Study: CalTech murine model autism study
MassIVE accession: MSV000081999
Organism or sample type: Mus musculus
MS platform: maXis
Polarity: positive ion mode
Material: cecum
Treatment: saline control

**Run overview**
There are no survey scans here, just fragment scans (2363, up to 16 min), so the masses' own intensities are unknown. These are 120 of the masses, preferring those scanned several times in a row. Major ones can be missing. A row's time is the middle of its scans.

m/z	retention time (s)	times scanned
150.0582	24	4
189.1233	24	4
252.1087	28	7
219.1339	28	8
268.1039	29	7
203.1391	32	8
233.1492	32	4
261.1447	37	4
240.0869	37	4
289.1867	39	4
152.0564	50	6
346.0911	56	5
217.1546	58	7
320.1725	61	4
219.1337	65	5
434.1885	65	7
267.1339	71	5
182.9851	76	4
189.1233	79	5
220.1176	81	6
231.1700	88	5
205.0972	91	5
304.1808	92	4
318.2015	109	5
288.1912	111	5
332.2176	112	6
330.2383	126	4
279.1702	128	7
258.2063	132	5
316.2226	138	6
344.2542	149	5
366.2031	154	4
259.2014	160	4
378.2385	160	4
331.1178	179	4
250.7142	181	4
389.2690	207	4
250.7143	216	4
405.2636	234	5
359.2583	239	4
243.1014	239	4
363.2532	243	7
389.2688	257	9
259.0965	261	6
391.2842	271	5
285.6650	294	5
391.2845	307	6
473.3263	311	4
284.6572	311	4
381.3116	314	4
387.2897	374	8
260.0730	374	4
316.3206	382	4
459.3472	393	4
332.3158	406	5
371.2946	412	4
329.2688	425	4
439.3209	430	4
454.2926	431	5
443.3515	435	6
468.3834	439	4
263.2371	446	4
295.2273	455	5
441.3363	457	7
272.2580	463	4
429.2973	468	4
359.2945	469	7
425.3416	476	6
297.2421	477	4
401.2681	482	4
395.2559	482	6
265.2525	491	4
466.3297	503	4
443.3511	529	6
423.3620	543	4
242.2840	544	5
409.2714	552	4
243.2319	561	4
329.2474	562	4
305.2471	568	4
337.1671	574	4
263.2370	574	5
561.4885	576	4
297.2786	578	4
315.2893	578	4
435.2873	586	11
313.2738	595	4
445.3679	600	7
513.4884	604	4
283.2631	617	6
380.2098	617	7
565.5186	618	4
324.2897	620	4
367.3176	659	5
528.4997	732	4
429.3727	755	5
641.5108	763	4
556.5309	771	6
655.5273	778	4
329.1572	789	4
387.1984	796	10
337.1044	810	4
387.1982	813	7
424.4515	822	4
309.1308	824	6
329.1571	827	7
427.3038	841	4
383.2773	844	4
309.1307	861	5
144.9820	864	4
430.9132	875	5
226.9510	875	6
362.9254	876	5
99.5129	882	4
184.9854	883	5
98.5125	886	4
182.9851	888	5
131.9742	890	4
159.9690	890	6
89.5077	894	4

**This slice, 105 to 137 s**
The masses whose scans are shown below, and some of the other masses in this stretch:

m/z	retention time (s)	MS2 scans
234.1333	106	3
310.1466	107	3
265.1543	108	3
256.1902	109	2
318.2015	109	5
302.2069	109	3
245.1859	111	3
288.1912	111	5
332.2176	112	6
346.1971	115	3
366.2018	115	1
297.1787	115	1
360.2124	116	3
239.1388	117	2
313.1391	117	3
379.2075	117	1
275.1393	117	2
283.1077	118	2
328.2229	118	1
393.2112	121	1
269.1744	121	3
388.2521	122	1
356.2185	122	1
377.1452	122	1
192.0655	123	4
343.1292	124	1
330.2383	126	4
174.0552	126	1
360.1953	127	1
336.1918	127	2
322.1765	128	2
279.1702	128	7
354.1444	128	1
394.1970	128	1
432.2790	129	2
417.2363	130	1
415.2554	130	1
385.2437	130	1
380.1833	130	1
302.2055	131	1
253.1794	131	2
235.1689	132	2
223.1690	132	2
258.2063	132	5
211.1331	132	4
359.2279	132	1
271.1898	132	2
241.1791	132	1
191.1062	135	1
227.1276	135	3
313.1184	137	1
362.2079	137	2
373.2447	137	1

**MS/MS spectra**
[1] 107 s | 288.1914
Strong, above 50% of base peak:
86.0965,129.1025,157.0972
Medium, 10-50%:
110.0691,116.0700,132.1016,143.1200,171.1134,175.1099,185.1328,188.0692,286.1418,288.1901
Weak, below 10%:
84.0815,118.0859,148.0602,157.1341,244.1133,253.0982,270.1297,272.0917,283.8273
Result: Ion C13H26N3O4+, likely [M+H]+ of C13H25N3O4; structure open. (p = 0.94).
Possible structures for C13H25N3O4 [M+H]+ (probability): Gly-Val-Leu, CC(C)CC(NC(=O)C(NC(=O)CN)C(C)C)C(=O)O: 0.16; Gly-Leu-Val, CC(C)CC(NC(=O)CN)C(=O)NC(C(=O)O)C(C)C: 0.11; Gly-Val-Ile, CCC(C)C(NC(=O)C(NC(=O)CN)C(C)C)C(=O)O: 0.09; Gly-Ile-Val, CCC(C)C(NC(=O)CN)C(=O)NC(C(=O)O)C(C)C: 0.07; other: 0.57
Fragment ions: m/z 84.0815 C5H10N+; m/z 86.0965 C5H12N+; m/z 116.0700 C5H10NO2+ loss of C8H16N2O2; m/z 118.0859 C5H12NO2+ loss of C8H14N2O2; m/z 129.1025 C6H13N2O+ loss of C7H13NO3; m/z 132.1016 C6H14NO2+ loss of C7H12N2O2; m/z 148.0602 C5H10NO4+ loss of C8H16N2; m/z 157.0972 C7H13N2O2+ loss of C6H13NO2; m/z 157.1341 C8H17N2O+ loss of C5H9NO3; m/z 171.1134 C8H15N2O2+ loss of C5H11NO2; m/z 175.1099 C10H13N3+•; m/z 288.1901 C13H26N3O4+ precursor

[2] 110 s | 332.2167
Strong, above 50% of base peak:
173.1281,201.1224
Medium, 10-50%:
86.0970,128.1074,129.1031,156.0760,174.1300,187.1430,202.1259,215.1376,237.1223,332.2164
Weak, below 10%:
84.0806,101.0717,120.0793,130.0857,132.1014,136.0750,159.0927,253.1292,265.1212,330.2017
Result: Ion C15H30N3O5+, likely [M+H]+ of C15H29N3O5; structure open. (p = 0.94). Likely class: Carboxylic acids and derivatives.
Possible structures for C15H29N3O5 [M+H]+ (probability): Ser-Leu-Leu, CC(C)CC(NC(=O)C(CC(C)C)NC(=O)C(N)CO)C(=O)O: 0.23; Ser-Leu-Ile, CCC(C)C(NC(=O)C(CC(C)C)NC(=O)C(N)CO)C(=O)O: 0.09; Ser-Ile-Leu, CCC(C)C(NC(=O)C(N)CO)C(=O)NC(CC(C)C)C(=O)O: 0.07; Ser-Ile-Ile, CCC(C)C(NC(=O)C(NC(=O)C(N)CO)C(C)CC)C(=O)O: 0.05; other: 0.56
Fragment ions: m/z 84.0806 C5H10N+; m/z 86.0970 C5H12N+; m/z 101.0717 C4H9N2O+; m/z 128.1074 C7H14NO+; m/z 130.0857 C6H12NO2+; m/z 132.1014 C6H14NO2+; m/z 136.0750 C8H10NO+; m/z 156.0760 C6H10N3O2+ loss of C9H20O3; m/z 173.1281 C8H17N2O2+ loss of C7H13NO3; m/z 187.1430 C9H19N2O2+ loss of C6H11NO3; m/z 201.1224 C9H17N2O3+ loss of C6H13NO2; m/z 237.1223 C12H17N2O3+; m/z 332.2164 C15H30N3O5+ precursor

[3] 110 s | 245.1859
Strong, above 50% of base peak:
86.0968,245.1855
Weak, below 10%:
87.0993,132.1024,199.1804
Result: Ion C12H25N2O3+, likely [M+H]+ of C12H24N2O3; structure open. (p = 0.99). Likely class: Carboxylic acids and derivatives.
Possible structures for C12H24N2O3 [M+H]+ (probability): Isoleucylisoleucine, CCC(C)C(N)C(=O)NC(C(=O)O)C(C)CC: 0.06; Leucylleucine, CC(C)CC(N)C(=O)NC(CC(C)C)C(=O)O: 0.05; H-Leu-Ile-OH, CCC(C)C(NC(=O)C(N)CC(C)C)C(=O)O: 0.05; H-Ile-Leu-OH, CCC(C)C(N)C(=O)NC(CC(C)C)C(=O)O: 0.04; other: 0.80
Fragment ions: m/z 86.0968 C5H12N+ loss of C7H13NO3; m/z 132.1024 C6H14NO2+ loss of C6H11NO; m/z 199.1804 C11H23N2O+ loss of CH2O2; m/z 245.1855 C12H25N2O3+ precursor

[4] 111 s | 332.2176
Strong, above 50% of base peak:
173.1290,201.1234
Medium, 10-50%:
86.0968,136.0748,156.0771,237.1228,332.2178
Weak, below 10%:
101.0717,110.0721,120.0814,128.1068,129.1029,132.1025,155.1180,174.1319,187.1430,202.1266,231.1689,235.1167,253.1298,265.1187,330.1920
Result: Ion C15H30N3O5+, likely [M+H]+ of C15H29N3O5; structure open. (p = 0.93).
Possible structures for C15H29N3O5 [M+H]+ (probability): Ser-Leu-Leu, CC(C)CC(NC(=O)C(CC(C)C)NC(=O)C(N)CO)C(=O)O: 0.23; Ser-Leu-Ile, CCC(C)C(NC(=O)C(CC(C)C)NC(=O)C(N)CO)C(=O)O: 0.09; Ser-Ile-Leu, CCC(C)C(NC(=O)C(N)CO)C(=O)NC(CC(C)C)C(=O)O: 0.07; Ser-Ile-Ile, CCC(C)C(NC(=O)C(NC(=O)C(N)CO)C(C)CC)C(=O)O: 0.05; other: 0.56
Fragment ions: m/z 86.0968 C5H12N+; m/z 101.0717 C4H9N2O+; m/z 120.0814 C8H10N+; m/z 128.1068 C7H14NO+; m/z 129.1029 C6H13N2O+; m/z 132.1025 C6H14NO2+; m/z 136.0748 C8H10NO+; m/z 155.1180 C8H15N2O+ loss of C7H15NO4; m/z 156.0771 C6H10N3O2+ loss of C9H20O3; m/z 173.1290 C8H17N2O2+ loss of C7H13NO3; m/z 187.1430 C9H19N2O2+ loss of C6H11NO3; m/z 201.1234 C9H17N2O3+ loss of C6H13NO2; m/z 237.1228 C12H17N2O3+; m/z 332.2178 C15H30N3O5+ precursor

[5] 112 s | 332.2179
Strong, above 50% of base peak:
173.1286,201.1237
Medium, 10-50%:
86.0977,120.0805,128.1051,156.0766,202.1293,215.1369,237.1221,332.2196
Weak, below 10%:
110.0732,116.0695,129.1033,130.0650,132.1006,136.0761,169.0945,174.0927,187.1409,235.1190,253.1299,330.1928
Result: Ion C15H30N3O5+, likely [M+H]+ of C15H29N3O5; structure open. (p = 0.93). Likely class: Carboxylic acids and derivatives.
Possible structures for C15H29N3O5 [M+H]+ (probability): Ser-Leu-Leu, CC(C)CC(NC(=O)C(CC(C)C)NC(=O)C(N)CO)C(=O)O: 0.23; Ser-Leu-Ile, CCC(C)C(NC(=O)C(CC(C)C)NC(=O)C(N)CO)C(=O)O: 0.09; Ser-Ile-Leu, CCC(C)C(NC(=O)C(N)CO)C(=O)NC(CC(C)C)C(=O)O: 0.07; Ser-Ile-Ile, CCC(C)C(NC(=O)C(NC(=O)C(N)CO)C(C)CC)C(=O)O: 0.05; other: 0.56
Fragment ions: m/z 120.0805 C8H10N+; m/z 130.0650 C9H8N+; m/z 136.0761 C8H10NO+; m/z 156.0766 C6H10N3O2+ loss of C9H20O3; m/z 173.1286 C8H17N2O2+ loss of C7H13NO3; m/z 201.1237 C9H17N2O3+ loss of C6H13NO2; m/z 332.2196 C15H30N3O5+ precursor

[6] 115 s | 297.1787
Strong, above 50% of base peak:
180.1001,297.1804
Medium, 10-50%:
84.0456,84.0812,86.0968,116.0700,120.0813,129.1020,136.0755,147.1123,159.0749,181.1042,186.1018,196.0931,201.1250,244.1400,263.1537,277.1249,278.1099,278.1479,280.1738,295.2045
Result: Low-mass fragments fit 147.1123 C6H15N2O2+, 129.1020 C6H13N2O+, 116.0700 C5H10NO2+, 86.0968 C5H12N+, 84.0812 C5H10N+. Often a marker: 86.0968 (leucine or isoleucine immonium), 84.0812 (lysine or pipecolate immonium); isomers are possible.

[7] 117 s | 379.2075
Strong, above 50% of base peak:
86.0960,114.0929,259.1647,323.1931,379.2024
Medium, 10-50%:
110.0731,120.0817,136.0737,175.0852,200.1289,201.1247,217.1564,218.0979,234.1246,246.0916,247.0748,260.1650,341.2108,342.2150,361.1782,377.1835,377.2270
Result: Low-mass fragments fit 86.0960 C5H12N+. Often a marker: 86.0960 (leucine or isoleucine immonium); isomers are possible.

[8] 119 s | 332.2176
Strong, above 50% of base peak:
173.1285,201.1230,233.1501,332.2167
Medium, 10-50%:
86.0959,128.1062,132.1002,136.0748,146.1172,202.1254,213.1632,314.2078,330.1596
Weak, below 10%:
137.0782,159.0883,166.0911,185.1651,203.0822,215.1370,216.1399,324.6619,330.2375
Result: Ion C15H30N3O5+, likely [M+H]+ of C15H29N3O5; structure open. (p = 0.94).
Fragment ions: m/z 86.0959 C5H12N+; m/z 128.1062 C7H14NO+; m/z 136.0748 C8H10NO+; m/z 146.1172 C7H16NO2+ loss of C8H14N2O3; m/z 173.1285 C8H17N2O2+ loss of C7H13NO3; m/z 185.1651 C10H21N2O+ loss of C5H9NO4; m/z 201.1230 C9H17N2O3+ loss of C6H13NO2; m/z 233.1501 C10H21N2O4+ loss of C5H9NO; m/z 314.2078 C15H28N3O4+ loss of H2O; m/z 332.2167 C15H30N3O5+ precursor

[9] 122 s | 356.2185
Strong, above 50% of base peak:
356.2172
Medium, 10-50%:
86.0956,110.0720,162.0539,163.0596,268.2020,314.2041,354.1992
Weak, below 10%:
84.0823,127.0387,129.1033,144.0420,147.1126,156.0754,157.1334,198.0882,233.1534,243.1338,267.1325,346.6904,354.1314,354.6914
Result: Best ion formula, uncertain: C17H30N3O5+. The call may need more than this one scan.

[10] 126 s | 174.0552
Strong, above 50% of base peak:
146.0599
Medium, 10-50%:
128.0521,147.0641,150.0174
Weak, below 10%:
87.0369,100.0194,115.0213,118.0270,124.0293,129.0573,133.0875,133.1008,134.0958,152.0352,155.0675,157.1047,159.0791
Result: Composition C10H8NO2+; not identified further. This scan alone may not settle the call. (p = 0.91).
Possible structures (probability): (2-oxo-2,3-dihydro-1H-indol-3-yl)acetic acid, O=C(O)CC1C(O)=Nc2ccccc21 as [M+H-H2O]+: 0.21; N-Phenylmaleimide, O=C1C=CC(=O)N1c1ccccc1 as [M+H]+: 0.03; other: 0.76
Fragment ions: m/z 146.0599 C9H8NO+ loss of CO

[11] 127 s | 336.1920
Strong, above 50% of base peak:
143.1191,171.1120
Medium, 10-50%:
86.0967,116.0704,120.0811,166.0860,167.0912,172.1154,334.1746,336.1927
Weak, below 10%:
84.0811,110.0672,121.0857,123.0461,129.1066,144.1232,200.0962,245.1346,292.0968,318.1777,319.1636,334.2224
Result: Ion C17H26N3O4+, likely [M+H]+ of C17H25N3O4; structure open. (p = 0.93).
Possible structures for C17H25N3O4 [M+H]+ (probability): Gly-Leu-Phe, CC(C)CC(NC(=O)CN)C(=O)NC(Cc1ccccc1)C(=O)O: 0.10; Leu-Gly-Phe, CC(C)CC(N)C(=O)NCC(=O)NC(Cc1ccccc1)C(=O)O: 0.05; Val-Ala-Phe, CC(NC(=O)C(N)C(C)C)C(=O)NC(Cc1ccccc1)C(=O)O: 0.04; other: 0.81
Fragment ions: m/z 84.0811 C5H10N+; m/z 86.0967 C5H12N+; m/z 116.0704 C5H10NO2+; m/z 120.0811 C8H10N+; m/z 166.0860 C9H12NO2+ loss of C8H14N2O2; m/z 171.1120 C8H15N2O2+ loss of C9H11NO2; m/z 336.1927 C17H26N3O4+ precursor

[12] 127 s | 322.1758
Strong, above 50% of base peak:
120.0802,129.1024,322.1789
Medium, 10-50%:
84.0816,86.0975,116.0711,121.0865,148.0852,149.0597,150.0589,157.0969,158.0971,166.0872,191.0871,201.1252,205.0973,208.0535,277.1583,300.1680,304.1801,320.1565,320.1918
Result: Tentative formulas, best first: C16H24N3O4+, score 0.17. Low-mass fragments fit 157.0969 C7H13N2O2+, 129.1024 C6H13N2O+, 120.0802 C8H10N+, 116.0711 C5H10NO2+. Often a marker: 120.0802 (phenylalanine immonium); isomers are possible.

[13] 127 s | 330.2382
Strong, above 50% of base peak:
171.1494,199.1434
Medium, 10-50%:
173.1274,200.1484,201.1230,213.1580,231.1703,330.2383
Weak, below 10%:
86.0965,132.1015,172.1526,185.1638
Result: Ion C16H32N3O4+, likely [M+H]+ of C16H31N3O4; structure open. (p = 0.99).
Possible structures for C16H31N3O4 [M+H]+ (probability): Val-Val-Ile, CCC(C)C(NC(=O)C(NC(=O)C(N)C(C)C)C(C)C)C(=O)O: 0.17; Val-Val-Leu, CC(C)CC(NC(=O)C(NC(=O)C(N)C(C)C)C(C)C)C(=O)O: 0.12; other: 0.71
Fragment ions: m/z 86.0965 C5H12N+; m/z 132.1015 C6H14NO2+ loss of C10H18N2O2; m/z 171.1494 C9H19N2O+ loss of C7H13NO3; m/z 173.1274 C8H17N2O2+ loss of C8H15NO2; m/z 185.1638 C10H21N2O+ loss of C6H11NO3; m/z 199.1434 C10H19N2O2+ loss of C6H13NO2; m/z 201.1230 C9H17N2O3+ loss of C7H15NO; m/z 231.1703 C11H23N2O3+ loss of C5H9NO; m/z 330.2383 C16H32N3O4+ precursor

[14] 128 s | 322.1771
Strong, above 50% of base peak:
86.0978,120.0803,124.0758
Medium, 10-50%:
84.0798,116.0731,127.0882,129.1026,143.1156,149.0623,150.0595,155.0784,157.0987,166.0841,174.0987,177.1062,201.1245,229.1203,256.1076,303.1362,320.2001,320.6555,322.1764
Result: Composition C16H24N3O4+; not identified further. This scan alone may not settle the call.

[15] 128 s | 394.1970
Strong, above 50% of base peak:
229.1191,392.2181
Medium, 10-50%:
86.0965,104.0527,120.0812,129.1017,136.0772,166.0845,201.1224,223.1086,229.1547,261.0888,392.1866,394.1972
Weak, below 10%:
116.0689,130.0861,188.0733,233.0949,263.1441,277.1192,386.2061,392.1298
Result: Ion C19H28N3O6+, likely [M+H]+ of C19H27N3O6; structure open.

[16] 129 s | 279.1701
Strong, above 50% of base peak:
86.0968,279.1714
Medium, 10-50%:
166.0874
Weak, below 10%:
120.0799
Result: Ion C15H23N2O3+, likely [M+H]+ of C15H22N2O3; structure open. This scan alone may not settle the call. (p = 0.75).
Fragment ions: m/z 86.0968 C5H12N+ loss of C10H11NO3; m/z 120.0799 C8H10N+ loss of C7H13NO3; m/z 279.1714 C15H23N2O3+ precursor

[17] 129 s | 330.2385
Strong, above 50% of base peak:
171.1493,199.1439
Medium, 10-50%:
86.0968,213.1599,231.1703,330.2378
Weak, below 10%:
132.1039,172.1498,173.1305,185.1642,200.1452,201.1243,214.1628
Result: Ion C16H32N3O4+, likely [M+H]+ of C16H31N3O4; structure open. (p = 0.98).
Possible structures for C16H31N3O4 [M+H]+ (probability): Val-Val-Ile, CCC(C)C(NC(=O)C(NC(=O)C(N)C(C)C)C(C)C)C(=O)O: 0.16; Val-Val-Leu, CC(C)CC(NC(=O)C(NC(=O)C(N)C(C)C)C(C)C)C(=O)O: 0.12; other: 0.72
Fragment ions: m/z 86.0968 C5H12N+; m/z 171.1493 C9H19N2O+ loss of C7H13NO3; m/z 185.1642 C10H21N2O+ loss of C6H11NO3; m/z 199.1439 C10H19N2O2+ loss of C6H13NO2; m/z 213.1599 C11H21N2O2+ loss of C5H11NO2; m/z 231.1703 C11H23N2O3+ loss of C5H9NO; m/z 330.2378 C16H32N3O4+ precursor

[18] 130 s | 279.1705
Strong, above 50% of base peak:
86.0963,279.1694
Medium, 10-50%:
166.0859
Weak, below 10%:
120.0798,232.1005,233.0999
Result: Ion C15H23N2O3+, likely [M+H]+ of C15H22N2O3; structure open. This scan alone may not settle the call. (p = 0.75).
Fragment ions: m/z 86.0963 C5H12N+ loss of C10H11NO3; m/z 120.0798 C8H10N+ loss of C7H13NO3; m/z 166.0859 C9H12NO2+ loss of C6H11NO; m/z 279.1694 C15H23N2O3+ precursor

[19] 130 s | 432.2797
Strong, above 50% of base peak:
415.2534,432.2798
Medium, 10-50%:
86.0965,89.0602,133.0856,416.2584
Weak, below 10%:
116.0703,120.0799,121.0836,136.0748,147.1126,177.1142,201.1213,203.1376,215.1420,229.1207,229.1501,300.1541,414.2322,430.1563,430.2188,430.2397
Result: [M+NH4]+ of C18H38O10, probably Nonaethylene glycol, OCCOCCOCCOCCOCCOCCOCCOCCOCCO. (p = 0.79). Likely class: Organooxygen compounds. This scan alone may not settle the call.
Possible structures for C18H38O10 [M+NH4]+ (probability): Nonaethylene glycol, OCCOCCOCCOCCOCCOCCOCCOCCOCCO: 0.79; other: 0.21
Fragment ions: m/z 89.0602 C4H9O2+; m/z 133.0856 C6H13O3+; m/z 215.1420 C15H19O+; m/z 415.2534 C18H39O10+ loss of NH3; m/z 432.2798 C18H42NO10+ precursor

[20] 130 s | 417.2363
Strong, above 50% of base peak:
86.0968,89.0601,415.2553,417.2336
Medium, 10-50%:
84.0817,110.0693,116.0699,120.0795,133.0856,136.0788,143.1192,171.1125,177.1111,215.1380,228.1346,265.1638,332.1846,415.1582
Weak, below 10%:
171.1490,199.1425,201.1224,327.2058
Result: Low-mass fragments fit 171.1490 C9H19N2O+, 171.1125 C8H15N2O2+, 133.0856 C6H13O3+, 116.0699 C5H10NO2+, 89.0601 C4H9O2+, 86.0968 C5H12N+. Often a marker: 133.0856 (polyethylene glycol unit), 89.0601 (polyethylene glycol unit), 86.0968 (leucine or isoleucine immonium); isomers are possible.

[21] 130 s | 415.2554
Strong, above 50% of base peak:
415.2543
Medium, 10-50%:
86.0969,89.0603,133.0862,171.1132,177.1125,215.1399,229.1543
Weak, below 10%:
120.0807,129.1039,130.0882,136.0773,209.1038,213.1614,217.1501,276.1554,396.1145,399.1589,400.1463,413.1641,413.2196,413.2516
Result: Low-mass fragments fit 171.1132 C8H15N2O2+, 133.0862 C6H13O3+, 120.0807 C8H10N+, 86.0969 C5H12N+. Often a marker: 133.0862 (polyethylene glycol unit), 120.0807 (phenylalanine immonium), 86.0969 (leucine or isoleucine immonium); isomers are possible.

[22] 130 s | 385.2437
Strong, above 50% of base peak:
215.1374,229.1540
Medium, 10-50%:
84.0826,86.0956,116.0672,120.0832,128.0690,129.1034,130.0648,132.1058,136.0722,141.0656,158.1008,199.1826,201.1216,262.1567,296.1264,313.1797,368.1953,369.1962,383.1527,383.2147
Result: Low-mass fragments fit 141.0656 C6H9N2O2+, 130.0648 C9H8N+.

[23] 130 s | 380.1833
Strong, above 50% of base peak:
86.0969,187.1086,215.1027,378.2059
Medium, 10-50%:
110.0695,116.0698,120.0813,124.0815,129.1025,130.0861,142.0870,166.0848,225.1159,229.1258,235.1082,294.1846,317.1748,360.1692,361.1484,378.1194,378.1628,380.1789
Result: Best ion formula, uncertain: C21H27NNaO4+.

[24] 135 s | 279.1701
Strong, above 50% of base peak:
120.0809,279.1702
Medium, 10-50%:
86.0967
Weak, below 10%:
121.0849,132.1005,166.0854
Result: Tentatively H-Ile-Phe, CCC(C)C(N)C(=O)NC(Cc1ccccc1)C(=O)O or a related isomer (C15H22N2O3, [M+H]+). (p = 0.69). Likely class: Carboxylic acids and derivatives. This scan alone may not settle the call.
Possible structures for C15H22N2O3 [M+H]+ (probability): H-Ile-Phe, CCC(C)C(N)C(=O)NC(Cc1ccccc1)C(=O)O: 0.26; H-Leu-Phe-OH, CC(C)CC(N)C(=O)NC(Cc1ccccc1)C(=O)O: 0.16; other: 0.58
Fragment ions: m/z 86.0967 C5H12N+ loss of C10H11NO3; m/z 120.0809 C8H10N+ loss of C7H13NO3; m/z 166.0854 C9H12NO2+ loss of C6H11NO; m/z 279.1702 C15H23N2O3+ precursor

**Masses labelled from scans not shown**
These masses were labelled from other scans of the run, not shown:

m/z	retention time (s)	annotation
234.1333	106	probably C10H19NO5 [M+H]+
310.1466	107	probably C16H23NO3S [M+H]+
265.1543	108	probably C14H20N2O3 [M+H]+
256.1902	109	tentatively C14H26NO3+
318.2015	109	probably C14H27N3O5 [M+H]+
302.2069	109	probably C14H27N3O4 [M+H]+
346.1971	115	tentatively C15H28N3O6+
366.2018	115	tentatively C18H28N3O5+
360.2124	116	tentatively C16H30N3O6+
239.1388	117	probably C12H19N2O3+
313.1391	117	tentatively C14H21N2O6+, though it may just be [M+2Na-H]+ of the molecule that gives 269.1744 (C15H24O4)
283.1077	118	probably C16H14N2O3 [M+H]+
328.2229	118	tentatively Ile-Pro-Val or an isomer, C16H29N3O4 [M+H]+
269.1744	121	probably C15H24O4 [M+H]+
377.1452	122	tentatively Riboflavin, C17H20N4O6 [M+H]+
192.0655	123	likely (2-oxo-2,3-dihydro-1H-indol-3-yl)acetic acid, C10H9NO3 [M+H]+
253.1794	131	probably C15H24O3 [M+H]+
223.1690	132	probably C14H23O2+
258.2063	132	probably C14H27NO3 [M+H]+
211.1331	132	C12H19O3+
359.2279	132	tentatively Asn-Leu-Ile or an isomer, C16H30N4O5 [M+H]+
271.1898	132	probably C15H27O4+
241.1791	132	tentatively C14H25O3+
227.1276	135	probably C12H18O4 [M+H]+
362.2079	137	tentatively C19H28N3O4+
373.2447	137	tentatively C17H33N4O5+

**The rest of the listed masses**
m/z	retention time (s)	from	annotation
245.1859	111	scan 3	probably C12H24N2O3 [M+H]+
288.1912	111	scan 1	probably C13H25N3O4 [M+H]+
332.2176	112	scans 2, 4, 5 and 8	probably C15H29N3O5 [M+H]+
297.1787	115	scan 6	unknown
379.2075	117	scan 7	unknown
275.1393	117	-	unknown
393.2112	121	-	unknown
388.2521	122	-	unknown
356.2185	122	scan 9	tentatively C17H30N3O5+
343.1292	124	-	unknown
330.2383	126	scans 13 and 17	probably C16H31N3O4 [M+H]+
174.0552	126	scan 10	probably C10H8NO2+
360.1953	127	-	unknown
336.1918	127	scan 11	probably C17H25N3O4 [M+H]+
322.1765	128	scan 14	probably C16H24N3O4+
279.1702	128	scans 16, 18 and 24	tentatively H-Ile-Phe or an isomer, C15H22N2O3 [M+H]+
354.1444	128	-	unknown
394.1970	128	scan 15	probably C19H27N3O6 [M+H]+
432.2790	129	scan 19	likely Nonaethylene glycol, C18H38O10 [M+NH4]+, usually a lab contaminant
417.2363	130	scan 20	unknown
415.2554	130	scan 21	unknown
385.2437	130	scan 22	unknown
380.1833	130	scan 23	tentatively C21H27NNaO4+
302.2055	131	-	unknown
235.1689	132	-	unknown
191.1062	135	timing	probably [M+H-2H2O]+ of the molecule that gives 227.1276 (C12H18O4)
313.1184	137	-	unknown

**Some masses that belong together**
- At 135 s, 2 masses probably come from one molecule, C12H18O4: 227.1276 [M+H]+ and 191.1062 [M+H-2H2O]+.